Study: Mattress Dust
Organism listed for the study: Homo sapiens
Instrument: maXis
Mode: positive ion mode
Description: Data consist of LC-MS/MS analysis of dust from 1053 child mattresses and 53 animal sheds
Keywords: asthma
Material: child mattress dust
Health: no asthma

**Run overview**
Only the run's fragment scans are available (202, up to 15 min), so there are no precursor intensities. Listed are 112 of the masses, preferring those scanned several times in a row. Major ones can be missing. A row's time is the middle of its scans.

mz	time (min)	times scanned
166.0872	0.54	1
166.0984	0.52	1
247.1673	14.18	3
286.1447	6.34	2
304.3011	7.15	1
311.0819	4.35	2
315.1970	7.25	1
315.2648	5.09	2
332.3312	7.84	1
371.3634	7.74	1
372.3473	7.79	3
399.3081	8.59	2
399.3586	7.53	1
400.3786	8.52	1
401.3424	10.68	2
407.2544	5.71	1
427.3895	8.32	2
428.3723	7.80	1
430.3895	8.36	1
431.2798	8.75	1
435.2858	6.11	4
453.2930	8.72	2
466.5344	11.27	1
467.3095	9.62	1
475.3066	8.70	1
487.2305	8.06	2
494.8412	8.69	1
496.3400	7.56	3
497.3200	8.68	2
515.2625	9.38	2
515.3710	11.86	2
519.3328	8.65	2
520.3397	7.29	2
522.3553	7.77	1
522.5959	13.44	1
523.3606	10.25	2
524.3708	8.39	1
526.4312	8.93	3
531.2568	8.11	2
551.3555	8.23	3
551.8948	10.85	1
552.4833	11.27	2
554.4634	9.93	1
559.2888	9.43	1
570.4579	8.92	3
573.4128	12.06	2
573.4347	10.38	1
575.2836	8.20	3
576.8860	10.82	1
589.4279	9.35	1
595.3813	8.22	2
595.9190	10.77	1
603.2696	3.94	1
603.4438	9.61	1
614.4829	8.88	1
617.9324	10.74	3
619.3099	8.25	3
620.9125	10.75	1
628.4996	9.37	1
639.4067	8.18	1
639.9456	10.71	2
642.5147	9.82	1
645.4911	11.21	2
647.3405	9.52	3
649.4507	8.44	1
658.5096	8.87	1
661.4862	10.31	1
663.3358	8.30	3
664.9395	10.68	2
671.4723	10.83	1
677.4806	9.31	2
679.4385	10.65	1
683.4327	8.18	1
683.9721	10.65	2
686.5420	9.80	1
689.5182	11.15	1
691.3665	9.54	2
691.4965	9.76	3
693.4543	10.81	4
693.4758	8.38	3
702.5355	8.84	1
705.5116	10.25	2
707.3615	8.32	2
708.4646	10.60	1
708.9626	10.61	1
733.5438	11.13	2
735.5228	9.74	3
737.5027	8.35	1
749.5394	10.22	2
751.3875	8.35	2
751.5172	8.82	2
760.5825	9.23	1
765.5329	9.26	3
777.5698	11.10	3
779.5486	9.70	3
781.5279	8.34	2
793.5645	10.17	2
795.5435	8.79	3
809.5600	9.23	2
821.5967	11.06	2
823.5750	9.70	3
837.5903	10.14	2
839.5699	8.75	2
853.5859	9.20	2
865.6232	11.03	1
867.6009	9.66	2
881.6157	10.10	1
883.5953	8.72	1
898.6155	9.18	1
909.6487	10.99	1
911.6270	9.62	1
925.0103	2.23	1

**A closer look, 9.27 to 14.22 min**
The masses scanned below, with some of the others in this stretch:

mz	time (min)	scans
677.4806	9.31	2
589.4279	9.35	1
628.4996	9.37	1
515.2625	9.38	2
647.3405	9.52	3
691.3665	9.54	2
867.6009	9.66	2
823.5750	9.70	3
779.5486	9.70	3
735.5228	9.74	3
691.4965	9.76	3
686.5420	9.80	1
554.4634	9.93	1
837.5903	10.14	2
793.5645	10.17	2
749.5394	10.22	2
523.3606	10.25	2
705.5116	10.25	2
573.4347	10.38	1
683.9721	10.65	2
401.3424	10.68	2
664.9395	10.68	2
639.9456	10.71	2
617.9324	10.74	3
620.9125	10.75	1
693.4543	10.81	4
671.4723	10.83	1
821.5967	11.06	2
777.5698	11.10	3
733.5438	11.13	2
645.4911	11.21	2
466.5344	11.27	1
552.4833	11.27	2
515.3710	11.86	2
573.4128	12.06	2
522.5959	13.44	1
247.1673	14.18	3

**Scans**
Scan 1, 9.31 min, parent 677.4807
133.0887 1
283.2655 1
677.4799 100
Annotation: [M+Na]+ of C34H70O11; a weak lead is CCCCCCCCCCCCCCOCCOCCOCCOCCOCCOCCOCCOCCOCCOCCO or something close to it. Likely class: Organooxygen compounds. This ion alone may not settle the call.
Peak assignments:
283.2655 = C18H35O2+
677.4799 = C34H70NaO11+ (precursor)

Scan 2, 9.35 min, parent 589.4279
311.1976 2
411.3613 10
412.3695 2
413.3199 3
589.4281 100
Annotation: Tentative composition C32H61O9+. A better scan would help confirm this.
Chance of each structure for C32H60O9 [M+H]+:
C=C(C)C(=O)OCCOCCOCCOCCOCCOCCOC(=O)CCCCCCCCCCCCCCC, p=0.17
none of these, p=0.83
Peak assignments:
311.1976 = C21H27O2+
411.3613 = C29H47O+
589.4281 = C32H61O9+ (precursor)

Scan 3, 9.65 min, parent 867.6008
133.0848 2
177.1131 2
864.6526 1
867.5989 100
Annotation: [M+Na]+ of C43H88O15; a weak lead is CCCCCCCCCCCCCCCOCCOCCOCCOCCOCCOCCOCCOCCOCCOCCOCCOCCOCCOCCO or something close to it. A better scan would help confirm this.
Peak assignments:
133.0848 = C6H13O3+
177.1131 = C8H17O4+
867.5989 = C43H88NaO15+ (precursor)

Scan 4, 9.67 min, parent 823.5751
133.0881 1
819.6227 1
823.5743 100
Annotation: Tentative composition C41H84NaO14+. This ion alone may not settle the call.

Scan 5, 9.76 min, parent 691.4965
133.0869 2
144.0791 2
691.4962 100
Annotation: Ion C35H72NaO11+, likely [M+Na]+ of C35H72O11; structure open. This ion alone may not settle the call.
Peak assignments:
133.0869 = C6H13O3+
691.4962 = C35H72NaO11+ (precursor)

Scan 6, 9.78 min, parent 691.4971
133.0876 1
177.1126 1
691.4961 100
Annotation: Ion C35H72NaO11+, likely [M+Na]+ of C35H72O11; structure open. This ion alone may not settle the call.
Peak assignments:
133.0876 = C6H13O3+
177.1126 = C8H17O4+
691.4961 = C35H72NaO11+ (precursor)

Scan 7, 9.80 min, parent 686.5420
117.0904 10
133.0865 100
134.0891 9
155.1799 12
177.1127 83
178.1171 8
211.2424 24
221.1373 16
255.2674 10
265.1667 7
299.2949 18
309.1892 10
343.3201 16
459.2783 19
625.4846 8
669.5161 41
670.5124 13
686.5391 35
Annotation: Elutes with scan 5, and the two masses fit one molecule, C35H72O11, as [M+Na]+ there and [M+NH4]+ here. The ion is then C35H76NO11+.
Chance of each structure for C35H72O11 [M+NH4]+:
CCCCCCCCCCCCCCCOCCOCCOCCOCCOCCOCCOCCOCCOCCOCCO, p=0.33
none of these, p=0.67
Peak assignments:
117.0904 = C6H13O2+
133.0865 = C6H13O3+
155.1799 = C11H23+
177.1127 = C8H17O4+
211.2424 = C15H31+
221.1373 = C10H21O5+
255.2674 = C17H35O+
299.2949 = C19H39O2+
309.1892 = C14H29O7+
343.3201 = C21H43O3+
459.2783 = C20H43O11+
625.4846 = C33H69O10+
669.5161 = C35H73O11+
670.5124 = C34H72NO11+
686.5391 = C35H76NO11+ (precursor)

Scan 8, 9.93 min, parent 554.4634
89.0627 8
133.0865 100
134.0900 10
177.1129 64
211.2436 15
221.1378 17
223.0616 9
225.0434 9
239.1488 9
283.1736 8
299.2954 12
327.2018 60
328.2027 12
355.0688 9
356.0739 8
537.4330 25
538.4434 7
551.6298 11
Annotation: [M+NH4]+ of C29H60O8; a weak lead is CCCCCCCCCCCCCCCOCCOCCOCCOCCOCCOCCOCCO or something close to it.
Peak assignments:
211.2436 = C15H31+
239.1488 = C10H23O6+
283.1736 = C12H27O7+
299.2954 = C19H39O2+
327.2018 = C14H31O8+
537.4330 = C29H61O8+

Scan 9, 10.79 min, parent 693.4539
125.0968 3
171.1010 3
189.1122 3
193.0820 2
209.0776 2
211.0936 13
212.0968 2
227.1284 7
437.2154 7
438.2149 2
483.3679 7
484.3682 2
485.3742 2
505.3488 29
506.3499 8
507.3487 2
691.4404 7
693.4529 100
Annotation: Tentative composition C37H66NaO10+.
Peak assignments:
125.0968 = C8H13O+
189.1122 = C9H17O4+
193.0820 = C9H14NaO3+
209.0776 = C9H14NaO4+
211.0936 = C9H16NaO4+
227.1284 = C12H19O4+
437.2154 = C21H34NaO8+
507.3487 = C26H51O9+
693.4529 = C37H66NaO10+ (precursor)

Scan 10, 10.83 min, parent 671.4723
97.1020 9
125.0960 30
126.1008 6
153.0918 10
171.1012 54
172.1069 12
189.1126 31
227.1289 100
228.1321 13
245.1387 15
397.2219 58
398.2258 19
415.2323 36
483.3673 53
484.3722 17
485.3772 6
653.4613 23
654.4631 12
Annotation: Tentative composition C37H67O10+.
Peak assignments:
97.1020 = C7H13+
125.0960 = C8H13O+
153.0918 = C9H13O2+
171.1012 = C9H15O3+
189.1126 = C9H17O4+
227.1289 = C12H19O4+
245.1387 = C12H21O5+
397.2219 = C21H33O7+
415.2323 = C21H35O8+
483.3673 = C28H51O6+
653.4613 = C37H65O9+

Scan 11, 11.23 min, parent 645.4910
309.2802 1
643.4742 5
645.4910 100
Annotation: Ion formula C34H70NaO9+; adduct and structure open. This ion alone may not settle the call.

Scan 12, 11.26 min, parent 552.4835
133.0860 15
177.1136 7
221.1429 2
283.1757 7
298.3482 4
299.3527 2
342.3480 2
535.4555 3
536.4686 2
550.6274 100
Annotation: Ion C30H66NO7+, likely [M+NH4]+ of C30H62O7; structure open. Some main peaks are unassigned, so the spectrum may be mixed.

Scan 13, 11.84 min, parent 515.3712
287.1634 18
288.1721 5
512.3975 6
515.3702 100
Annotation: Tentative composition C30H52NaO5+. A better scan would help confirm this.
Chance of each structure for C30H52O5 [M+Na]+:
2-[2-(2-phenylmethoxypropoxy)propoxy]propyl tetradecanoate, CCCCCCCCCCCCCC(=O)OCC(C)OCC(C)OCC(C)OCc1ccccc1, p=0.08
CCCCCCCCCCCCCC(=O)OC1CCC2(CO2)C(C2(C)OC2CC=C(C)C)C1OC (in silico), p=0.08
none of these, p=0.84
Peak assignments:
287.1634 = C16H24NaO3+
515.3702 = C30H52NaO5+ (precursor)

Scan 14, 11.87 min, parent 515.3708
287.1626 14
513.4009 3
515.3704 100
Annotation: Tentative composition C30H52NaO5+. A better scan would help confirm this.
Chance of each structure for C30H52O5 [M+Na]+:
2-[2-(2-phenylmethoxypropoxy)propoxy]propyl tetradecanoate, CCCCCCCCCCCCCC(=O)OCC(C)OCC(C)OCC(C)OCc1ccccc1, p=0.08
CCCCCCCCCCCCCC(=O)OC1CCC2(CO2)C(C2(C)OC2CC=C(C)C)C1OC (in silico), p=0.08
none of these, p=0.84
Peak assignments:
287.1626 = C16H24NaO3+
515.3704 = C30H52NaO5+ (precursor)

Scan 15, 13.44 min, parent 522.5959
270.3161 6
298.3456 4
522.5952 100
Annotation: Ion formula C36H76N+; adduct and structure open. Likely class: Organonitrogen compounds.
Peak assignments:
270.3161 = C18H40N+
298.3456 = C20H44N+
522.5952 = C36H76N+ (precursor)

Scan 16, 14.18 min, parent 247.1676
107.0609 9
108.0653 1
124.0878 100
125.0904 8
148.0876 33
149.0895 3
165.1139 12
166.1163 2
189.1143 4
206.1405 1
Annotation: Tentative composition C12H19N6+.
Peak assignments:
107.0609 = C6H7N2+
124.0878 = C6H10N3+
148.0876 = C8H10N3+
165.1139 = C8H13N4+
189.1143 = C10H13N4+

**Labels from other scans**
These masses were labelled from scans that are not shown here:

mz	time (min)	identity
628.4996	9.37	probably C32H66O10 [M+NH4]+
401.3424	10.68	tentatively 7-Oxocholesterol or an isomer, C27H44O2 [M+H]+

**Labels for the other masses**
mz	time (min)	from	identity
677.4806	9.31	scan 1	tentatively CCCCCCCCCCCCCCOCCOCCOCCOCCOCCOCCOCCOCCOCCOCCO or an isomer, C34H70O11 [M+Na]+, usually a lab contaminant
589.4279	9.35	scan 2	tentatively C32H61O9+
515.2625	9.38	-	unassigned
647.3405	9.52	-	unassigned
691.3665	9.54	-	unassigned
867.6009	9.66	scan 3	tentatively CCCCCCCCCCCCCCCOCCOCCOCCOCCOCCOCCOCCOCCOCCOCCOCCOCCOCCOCCO or an isomer, C43H88O15 [M+Na]+, usually a lab contaminant
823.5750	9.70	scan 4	tentatively C41H84NaO14+
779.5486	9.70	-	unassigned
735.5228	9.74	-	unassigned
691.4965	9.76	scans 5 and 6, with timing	probably [M+Na]+ of the molecule that gives 686.5420 (C35H72O11)
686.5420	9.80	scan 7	probably C35H72O11 [M+NH4]+
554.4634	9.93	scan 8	tentatively CCCCCCCCCCCCCCCOCCOCCOCCOCCOCCOCCOCCO or an isomer, C29H60O8 [M+NH4]+, usually a lab contaminant
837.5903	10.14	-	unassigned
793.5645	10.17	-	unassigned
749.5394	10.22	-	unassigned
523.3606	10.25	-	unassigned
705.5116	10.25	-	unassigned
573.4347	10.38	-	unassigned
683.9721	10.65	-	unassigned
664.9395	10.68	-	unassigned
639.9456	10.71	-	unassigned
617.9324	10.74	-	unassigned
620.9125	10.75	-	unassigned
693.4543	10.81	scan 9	tentatively C37H66NaO10+
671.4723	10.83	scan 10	tentatively C37H67O10+
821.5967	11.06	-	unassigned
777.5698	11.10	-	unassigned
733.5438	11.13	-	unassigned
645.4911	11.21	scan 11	probably C34H70NaO9+
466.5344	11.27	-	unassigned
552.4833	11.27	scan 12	probably C30H62O7 [M+NH4]+ (the spectrum may be mixed)
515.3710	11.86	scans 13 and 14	tentatively C30H52NaO5+
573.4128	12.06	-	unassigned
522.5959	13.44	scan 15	C36H76N+
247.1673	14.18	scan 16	tentatively C12H19N6+

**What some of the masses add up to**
- At 9.80 min, 2 masses probably come from one molecule, C35H72O11: 686.5420 [M+NH4]+ and 691.4965 [M+Na]+.